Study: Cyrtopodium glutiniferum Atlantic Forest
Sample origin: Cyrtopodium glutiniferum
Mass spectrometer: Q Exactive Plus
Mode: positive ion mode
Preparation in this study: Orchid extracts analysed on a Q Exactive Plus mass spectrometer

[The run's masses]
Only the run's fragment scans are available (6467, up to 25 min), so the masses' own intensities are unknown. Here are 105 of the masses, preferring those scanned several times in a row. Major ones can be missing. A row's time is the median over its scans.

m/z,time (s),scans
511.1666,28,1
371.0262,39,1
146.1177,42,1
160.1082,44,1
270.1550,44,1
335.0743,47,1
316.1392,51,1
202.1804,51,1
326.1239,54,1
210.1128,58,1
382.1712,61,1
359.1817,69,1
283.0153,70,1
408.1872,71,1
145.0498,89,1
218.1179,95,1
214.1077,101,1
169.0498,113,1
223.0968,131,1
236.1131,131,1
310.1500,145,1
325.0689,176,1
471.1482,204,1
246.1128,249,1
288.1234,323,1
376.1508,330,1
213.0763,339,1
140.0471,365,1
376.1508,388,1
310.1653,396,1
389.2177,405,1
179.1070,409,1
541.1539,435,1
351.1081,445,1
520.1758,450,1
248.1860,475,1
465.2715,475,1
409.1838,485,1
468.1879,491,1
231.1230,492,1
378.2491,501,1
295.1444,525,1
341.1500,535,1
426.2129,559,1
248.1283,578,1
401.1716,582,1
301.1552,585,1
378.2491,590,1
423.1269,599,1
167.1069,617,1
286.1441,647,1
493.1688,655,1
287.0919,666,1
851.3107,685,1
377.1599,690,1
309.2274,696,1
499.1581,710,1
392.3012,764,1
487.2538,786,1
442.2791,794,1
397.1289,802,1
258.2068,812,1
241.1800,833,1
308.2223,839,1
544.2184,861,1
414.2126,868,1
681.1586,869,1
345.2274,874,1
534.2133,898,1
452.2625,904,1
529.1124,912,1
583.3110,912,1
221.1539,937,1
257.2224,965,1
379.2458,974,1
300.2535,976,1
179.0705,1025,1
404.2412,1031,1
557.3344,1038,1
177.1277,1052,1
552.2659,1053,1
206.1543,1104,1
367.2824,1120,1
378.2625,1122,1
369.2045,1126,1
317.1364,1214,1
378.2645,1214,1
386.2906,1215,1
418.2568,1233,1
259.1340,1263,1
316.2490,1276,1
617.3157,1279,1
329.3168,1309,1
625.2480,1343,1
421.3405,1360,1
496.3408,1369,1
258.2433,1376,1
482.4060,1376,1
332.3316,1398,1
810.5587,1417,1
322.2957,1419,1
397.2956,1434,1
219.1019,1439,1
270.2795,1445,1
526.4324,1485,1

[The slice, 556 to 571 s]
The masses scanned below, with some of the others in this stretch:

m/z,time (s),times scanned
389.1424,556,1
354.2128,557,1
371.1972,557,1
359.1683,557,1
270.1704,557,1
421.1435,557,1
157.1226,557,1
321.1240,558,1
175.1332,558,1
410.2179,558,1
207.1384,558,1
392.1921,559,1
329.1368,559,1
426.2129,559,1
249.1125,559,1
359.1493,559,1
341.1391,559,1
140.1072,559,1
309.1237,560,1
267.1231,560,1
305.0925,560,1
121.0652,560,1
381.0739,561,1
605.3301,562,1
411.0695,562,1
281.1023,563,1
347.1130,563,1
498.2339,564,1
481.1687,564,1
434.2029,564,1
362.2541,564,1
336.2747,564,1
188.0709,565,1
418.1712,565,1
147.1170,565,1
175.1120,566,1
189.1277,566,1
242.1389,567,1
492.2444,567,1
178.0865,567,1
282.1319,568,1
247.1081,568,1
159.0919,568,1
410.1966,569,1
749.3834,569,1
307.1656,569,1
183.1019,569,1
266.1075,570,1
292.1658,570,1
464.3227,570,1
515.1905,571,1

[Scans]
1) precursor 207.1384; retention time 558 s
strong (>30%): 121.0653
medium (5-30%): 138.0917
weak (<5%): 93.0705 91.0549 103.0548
The ion is C13H19O2+. (p = 0.99)

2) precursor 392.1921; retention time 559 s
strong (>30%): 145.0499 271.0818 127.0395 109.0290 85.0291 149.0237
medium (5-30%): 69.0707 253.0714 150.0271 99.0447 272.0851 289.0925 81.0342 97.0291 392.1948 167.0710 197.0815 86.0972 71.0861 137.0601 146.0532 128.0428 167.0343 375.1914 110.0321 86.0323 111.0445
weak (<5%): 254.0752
Assigned product ions: 149.0237 C8H5O3+, 145.0499 C6H9O4+, 127.0395 C6H7O3+, 109.0290 C6H5O2+, 85.0291 C4H5O2+, 69.0707 C5H9+. Likely formula C17H26O9 ([M+NH4]+, ion C17H30NO9+). (p = 0.96)

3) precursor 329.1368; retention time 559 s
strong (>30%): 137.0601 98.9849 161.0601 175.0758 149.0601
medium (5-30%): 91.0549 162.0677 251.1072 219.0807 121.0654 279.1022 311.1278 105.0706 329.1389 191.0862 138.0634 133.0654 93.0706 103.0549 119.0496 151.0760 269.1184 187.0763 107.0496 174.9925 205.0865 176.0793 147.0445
Ranked ion formulas (unconfirmed): C17H22NaO5+ 0.29. Precursor loses H2O to 311.1278. Low-mass fragments fit 121.0654 C8H9O+, 105.0706 C8H9+, 103.0549 C8H7+, 93.0706 C7H9+, 91.0549 C7H7+. Commonly read as 91.0549 (benzyl or tropylium), though other structures fit.

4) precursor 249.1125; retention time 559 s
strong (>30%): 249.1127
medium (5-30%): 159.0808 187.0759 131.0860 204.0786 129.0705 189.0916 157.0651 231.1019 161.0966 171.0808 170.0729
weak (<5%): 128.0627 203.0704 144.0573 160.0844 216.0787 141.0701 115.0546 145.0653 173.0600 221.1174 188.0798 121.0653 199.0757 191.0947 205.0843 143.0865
Assigned product ions: 187.0759 C12H11O2+, 159.0808 C11H11O+. The ion is C14H17O4+. (p = 1.00)

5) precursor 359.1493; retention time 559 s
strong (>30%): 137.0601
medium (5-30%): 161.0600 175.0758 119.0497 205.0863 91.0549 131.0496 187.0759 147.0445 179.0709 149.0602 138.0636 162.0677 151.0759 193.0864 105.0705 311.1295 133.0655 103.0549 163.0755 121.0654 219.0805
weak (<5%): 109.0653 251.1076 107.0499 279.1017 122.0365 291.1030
Peaks explained: 205.0863 C12H13O3+, 175.0758 C11H11O2+, 161.0600 C10H9O2+, 137.0601 C8H9O2+, 119.0497 C8H7O+, 91.0549 C7H7+. Tentatively COc1cc(C(O)C(CO)Oc2ccc(C=CCO)cc2OC)ccc1O (C20H24O7, [M+H-H2O]+). (p = 0.59).
Ranked candidates for C20H24O7 [M+H-H2O]+: COc1cc(C(O)C(CO)Oc2ccc(C=CCO)cc2OC)ccc1O 0.59; something else 0.41

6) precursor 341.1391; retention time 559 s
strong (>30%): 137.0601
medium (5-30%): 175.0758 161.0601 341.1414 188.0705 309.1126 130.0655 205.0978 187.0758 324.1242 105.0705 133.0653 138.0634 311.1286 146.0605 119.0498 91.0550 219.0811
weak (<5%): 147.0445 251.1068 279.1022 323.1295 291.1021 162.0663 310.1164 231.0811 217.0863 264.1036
Elutes with scan 5, and together they fit one molecule, C20H24O7, as [M+H-H2O]+ there and [M+H-2H2O]+ here. So this ion is probably C20H21O5+.

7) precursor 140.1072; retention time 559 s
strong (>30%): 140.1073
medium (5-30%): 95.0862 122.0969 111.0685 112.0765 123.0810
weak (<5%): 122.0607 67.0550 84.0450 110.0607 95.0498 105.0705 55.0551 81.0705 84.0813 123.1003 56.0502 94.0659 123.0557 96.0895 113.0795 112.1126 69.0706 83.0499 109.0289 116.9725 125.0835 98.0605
The ion is C8H14NO+. (p = 0.99)

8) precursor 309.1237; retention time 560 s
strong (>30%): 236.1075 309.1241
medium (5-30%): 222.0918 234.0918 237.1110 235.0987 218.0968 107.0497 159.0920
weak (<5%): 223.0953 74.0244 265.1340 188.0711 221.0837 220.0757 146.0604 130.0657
Neutral formula C18H16N2O3 ([M+H]+); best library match 1-(4-hydroxyphenyl)-2,3,4,9-tetrahydro-1H-beta-carboline-3-carboxylic acid, SMILES O=C(O)C1Cc2c([nH]c3ccccc23)C(c2ccc(O)cc2)N1. Compound class: Alkaloids and derivatives / Harmala alkaloids.

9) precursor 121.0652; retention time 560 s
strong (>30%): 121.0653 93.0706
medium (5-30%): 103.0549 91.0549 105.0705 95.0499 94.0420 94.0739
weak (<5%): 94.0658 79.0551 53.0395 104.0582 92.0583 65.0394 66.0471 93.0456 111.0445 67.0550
The ion is C8H9O+. (p = 1.00)

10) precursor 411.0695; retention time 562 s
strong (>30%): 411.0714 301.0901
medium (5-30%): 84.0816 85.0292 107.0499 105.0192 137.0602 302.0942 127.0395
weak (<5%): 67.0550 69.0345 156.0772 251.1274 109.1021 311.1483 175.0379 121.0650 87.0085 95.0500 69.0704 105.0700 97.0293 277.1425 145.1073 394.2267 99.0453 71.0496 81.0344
Ranked ion formulas (unconfirmed): C11H22N2NaO9P2+ 0.10. Low-mass fragments fit 127.0395 C6H7O3+, 107.0499 C7H7O+, 85.0292 C4H5O2+, 84.0816 C5H10N+. Commonly read as 84.0816 (lysine or pipecolate immonium), though other structures fit.

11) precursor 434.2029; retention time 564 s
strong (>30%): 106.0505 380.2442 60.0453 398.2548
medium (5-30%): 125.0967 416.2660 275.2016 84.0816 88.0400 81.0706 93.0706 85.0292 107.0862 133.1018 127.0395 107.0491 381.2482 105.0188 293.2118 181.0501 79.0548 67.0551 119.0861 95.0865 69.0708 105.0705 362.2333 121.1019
Best ion formula, uncertain: C19H32NO10+. (p = 0.85)

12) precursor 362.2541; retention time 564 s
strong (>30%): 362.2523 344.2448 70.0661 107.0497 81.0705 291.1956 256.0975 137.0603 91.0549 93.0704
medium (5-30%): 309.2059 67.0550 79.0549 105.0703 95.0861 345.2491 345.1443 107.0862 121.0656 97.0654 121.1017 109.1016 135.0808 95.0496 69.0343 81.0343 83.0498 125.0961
Precursor loses H2O to 344.2448. Low-mass fragments fit 137.0603 C8H9O2+, 107.0497 C7H7O+, 93.0704 C7H9+, 91.0549 C7H7+, 81.0705 C6H9+. Commonly read as 91.0549 (benzyl or tropylium), though other structures fit.

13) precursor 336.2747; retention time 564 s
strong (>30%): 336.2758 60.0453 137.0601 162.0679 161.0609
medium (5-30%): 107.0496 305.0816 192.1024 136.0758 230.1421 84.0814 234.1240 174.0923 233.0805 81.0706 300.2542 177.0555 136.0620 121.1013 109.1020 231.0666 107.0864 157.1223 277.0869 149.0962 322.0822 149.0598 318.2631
Precursor loses 2 H2O to 300.2542. Low-mass fragments fit 109.1020 C8H13+, 107.0864 C8H11+, 107.0496 C7H7O+, 84.0814 C5H10N+, 81.0706 C6H9+. Commonly read as 84.0814 (lysine or pipecolate immonium), though other structures fit.

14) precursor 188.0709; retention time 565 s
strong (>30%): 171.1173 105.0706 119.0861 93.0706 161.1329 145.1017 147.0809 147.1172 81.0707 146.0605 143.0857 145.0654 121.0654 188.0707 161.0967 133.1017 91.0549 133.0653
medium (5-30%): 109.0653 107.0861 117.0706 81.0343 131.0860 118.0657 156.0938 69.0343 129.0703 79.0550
The ion is C11H10NO2+. This scan alone may not settle the call.

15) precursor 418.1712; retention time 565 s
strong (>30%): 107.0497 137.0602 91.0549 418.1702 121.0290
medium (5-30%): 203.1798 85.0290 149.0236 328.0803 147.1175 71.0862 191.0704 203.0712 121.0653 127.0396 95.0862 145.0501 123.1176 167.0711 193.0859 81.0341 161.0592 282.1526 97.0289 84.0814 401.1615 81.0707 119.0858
Best ion formula, uncertain: C18H28NO10+. This spectrum alone may not be enough to confirm it. (p = 0.57)

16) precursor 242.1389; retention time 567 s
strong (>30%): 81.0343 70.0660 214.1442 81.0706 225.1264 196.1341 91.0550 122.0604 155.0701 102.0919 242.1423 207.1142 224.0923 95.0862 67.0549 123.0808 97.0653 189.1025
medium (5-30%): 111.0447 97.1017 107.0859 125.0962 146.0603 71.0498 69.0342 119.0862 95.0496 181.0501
The ion is C12H20NO4+. (p = 0.99)

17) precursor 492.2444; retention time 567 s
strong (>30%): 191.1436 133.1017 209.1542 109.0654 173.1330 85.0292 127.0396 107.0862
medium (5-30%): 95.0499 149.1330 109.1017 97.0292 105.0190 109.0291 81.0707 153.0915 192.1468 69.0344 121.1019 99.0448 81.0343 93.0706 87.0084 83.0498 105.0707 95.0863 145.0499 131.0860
Fragments: 209.1542 C13H21O2+, 191.1436 C13H19O+, 173.1330 C13H17+, 133.1017 C10H13+, 109.0654 C7H9O+, 85.0292 C4H5O2+. Likely formula C22H34O11 ([M+NH4]+, ion C22H38NO11+). (p = 0.99)

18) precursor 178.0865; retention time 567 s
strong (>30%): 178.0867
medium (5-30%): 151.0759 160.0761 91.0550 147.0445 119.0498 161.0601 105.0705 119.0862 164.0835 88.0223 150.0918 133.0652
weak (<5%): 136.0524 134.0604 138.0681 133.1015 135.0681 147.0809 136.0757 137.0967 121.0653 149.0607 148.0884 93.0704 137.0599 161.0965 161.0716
Fragment formulas: 161.0601 C10H9O2+, 160.0761 C10H10NO+, 151.0759 C9H11O2+, 147.0445 C9H7O2+, 119.0498 C8H7O+, 91.0550 C7H7+. The ion is C10H12NO2+. (p = 0.99)

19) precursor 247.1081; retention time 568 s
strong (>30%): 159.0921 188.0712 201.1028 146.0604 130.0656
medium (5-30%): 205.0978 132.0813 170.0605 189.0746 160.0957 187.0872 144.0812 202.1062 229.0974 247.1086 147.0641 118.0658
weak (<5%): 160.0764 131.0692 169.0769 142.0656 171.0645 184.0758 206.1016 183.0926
Fragment formulas: 188.0712 C11H10NO2+, 159.0921 C10H11N2+. N-Acetyltryptophan, C13H14N2O3, [M+H]+, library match (level 2). SMILES CC(O)=NC(Cc1c[nH]c2ccccc12)C(=O)O

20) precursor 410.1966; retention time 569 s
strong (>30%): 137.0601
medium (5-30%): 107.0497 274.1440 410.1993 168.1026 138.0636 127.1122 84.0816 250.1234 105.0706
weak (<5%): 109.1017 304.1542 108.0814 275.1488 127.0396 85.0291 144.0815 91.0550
The ion is C24H28NO5+. (p = 0.93)

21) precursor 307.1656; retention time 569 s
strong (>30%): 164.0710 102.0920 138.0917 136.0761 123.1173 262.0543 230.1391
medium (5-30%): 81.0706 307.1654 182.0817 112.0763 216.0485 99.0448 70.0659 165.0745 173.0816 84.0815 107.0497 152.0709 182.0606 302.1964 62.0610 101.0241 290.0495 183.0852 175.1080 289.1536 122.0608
Fragments: 164.0710 C9H10NO2+, 102.0920 C5H12NO+. Best ion formula, uncertain: C16H23N2O4+. (p = 0.83)

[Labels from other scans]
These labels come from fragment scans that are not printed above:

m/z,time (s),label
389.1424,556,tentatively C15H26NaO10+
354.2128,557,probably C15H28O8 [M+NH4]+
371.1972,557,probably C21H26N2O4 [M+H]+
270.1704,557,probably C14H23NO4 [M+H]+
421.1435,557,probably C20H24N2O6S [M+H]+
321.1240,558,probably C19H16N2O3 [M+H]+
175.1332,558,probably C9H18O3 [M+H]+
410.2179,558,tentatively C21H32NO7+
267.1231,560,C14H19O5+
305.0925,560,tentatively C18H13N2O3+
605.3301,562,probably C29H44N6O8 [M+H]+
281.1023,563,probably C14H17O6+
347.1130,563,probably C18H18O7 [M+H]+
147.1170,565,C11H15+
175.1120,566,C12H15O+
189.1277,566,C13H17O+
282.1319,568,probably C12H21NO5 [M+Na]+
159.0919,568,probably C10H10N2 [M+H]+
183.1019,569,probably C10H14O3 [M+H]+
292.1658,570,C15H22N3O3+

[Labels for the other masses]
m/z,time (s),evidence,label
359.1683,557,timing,probably [M+Na]+ of the molecule that gives 354.2128 (C15H28O8)
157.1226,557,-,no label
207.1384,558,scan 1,C13H19O2+
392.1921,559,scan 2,probably C17H26O9 [M+NH4]+
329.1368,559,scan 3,no label
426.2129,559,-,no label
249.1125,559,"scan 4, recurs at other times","C14H17O4+ (perhaps background, or a peak's tail)"
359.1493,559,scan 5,"tentatively COc1cc(C(O)C(CO)Oc2ccc(C=CCO)cc2OC)ccc1O, C20H24O7 [M+H-H2O]+"
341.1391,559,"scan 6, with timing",probably [M+H-2H2O]+ of the molecule that gives 359.1493 (tentatively COc1cc(C(O)C(CO)Oc2ccc(C=CCO)cc2OC)ccc1O)
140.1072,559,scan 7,C8H14NO+
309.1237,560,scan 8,"putatively 1-(4-hydroxyphenyl)-2,3,4,9-tetrahydro-1H-beta-carboline-3-carboxylic acid, C18H16N2O3 [M+H]+"
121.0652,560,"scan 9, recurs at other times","C8H9O+ (perhaps background, or a peak's tail)"
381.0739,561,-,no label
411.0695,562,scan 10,no label
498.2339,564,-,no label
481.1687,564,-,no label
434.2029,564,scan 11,tentatively C19H32NO10+
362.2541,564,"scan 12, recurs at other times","no label (perhaps background, or a peak's tail)"
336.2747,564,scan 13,no label
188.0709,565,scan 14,probably C11H10NO2+
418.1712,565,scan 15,tentatively C18H28NO10+
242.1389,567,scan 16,C12H20NO4+
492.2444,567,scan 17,probably C22H34O11 [M+NH4]+
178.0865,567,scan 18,C10H12NO2+
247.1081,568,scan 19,"putatively N-Acetyltryptophan, C13H14N2O3 [M+H]+"
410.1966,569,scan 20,C24H28NO5+
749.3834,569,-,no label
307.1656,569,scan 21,tentatively C16H23N2O4+
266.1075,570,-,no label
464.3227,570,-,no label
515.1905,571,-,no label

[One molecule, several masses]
- At 557 s, 2 masses probably come from one molecule, C15H28O8: 354.2128 [M+NH4]+ and 359.1683 [M+Na]+.
- At 559 s, 2 masses probably come from one molecule, tentatively COc1cc(C(O)C(CO)Oc2ccc(C=CCO)cc2OC)ccc1O (C20H24O7): 359.1493 [M+H-H2O]+ and 341.1391 [M+H-2H2O]+.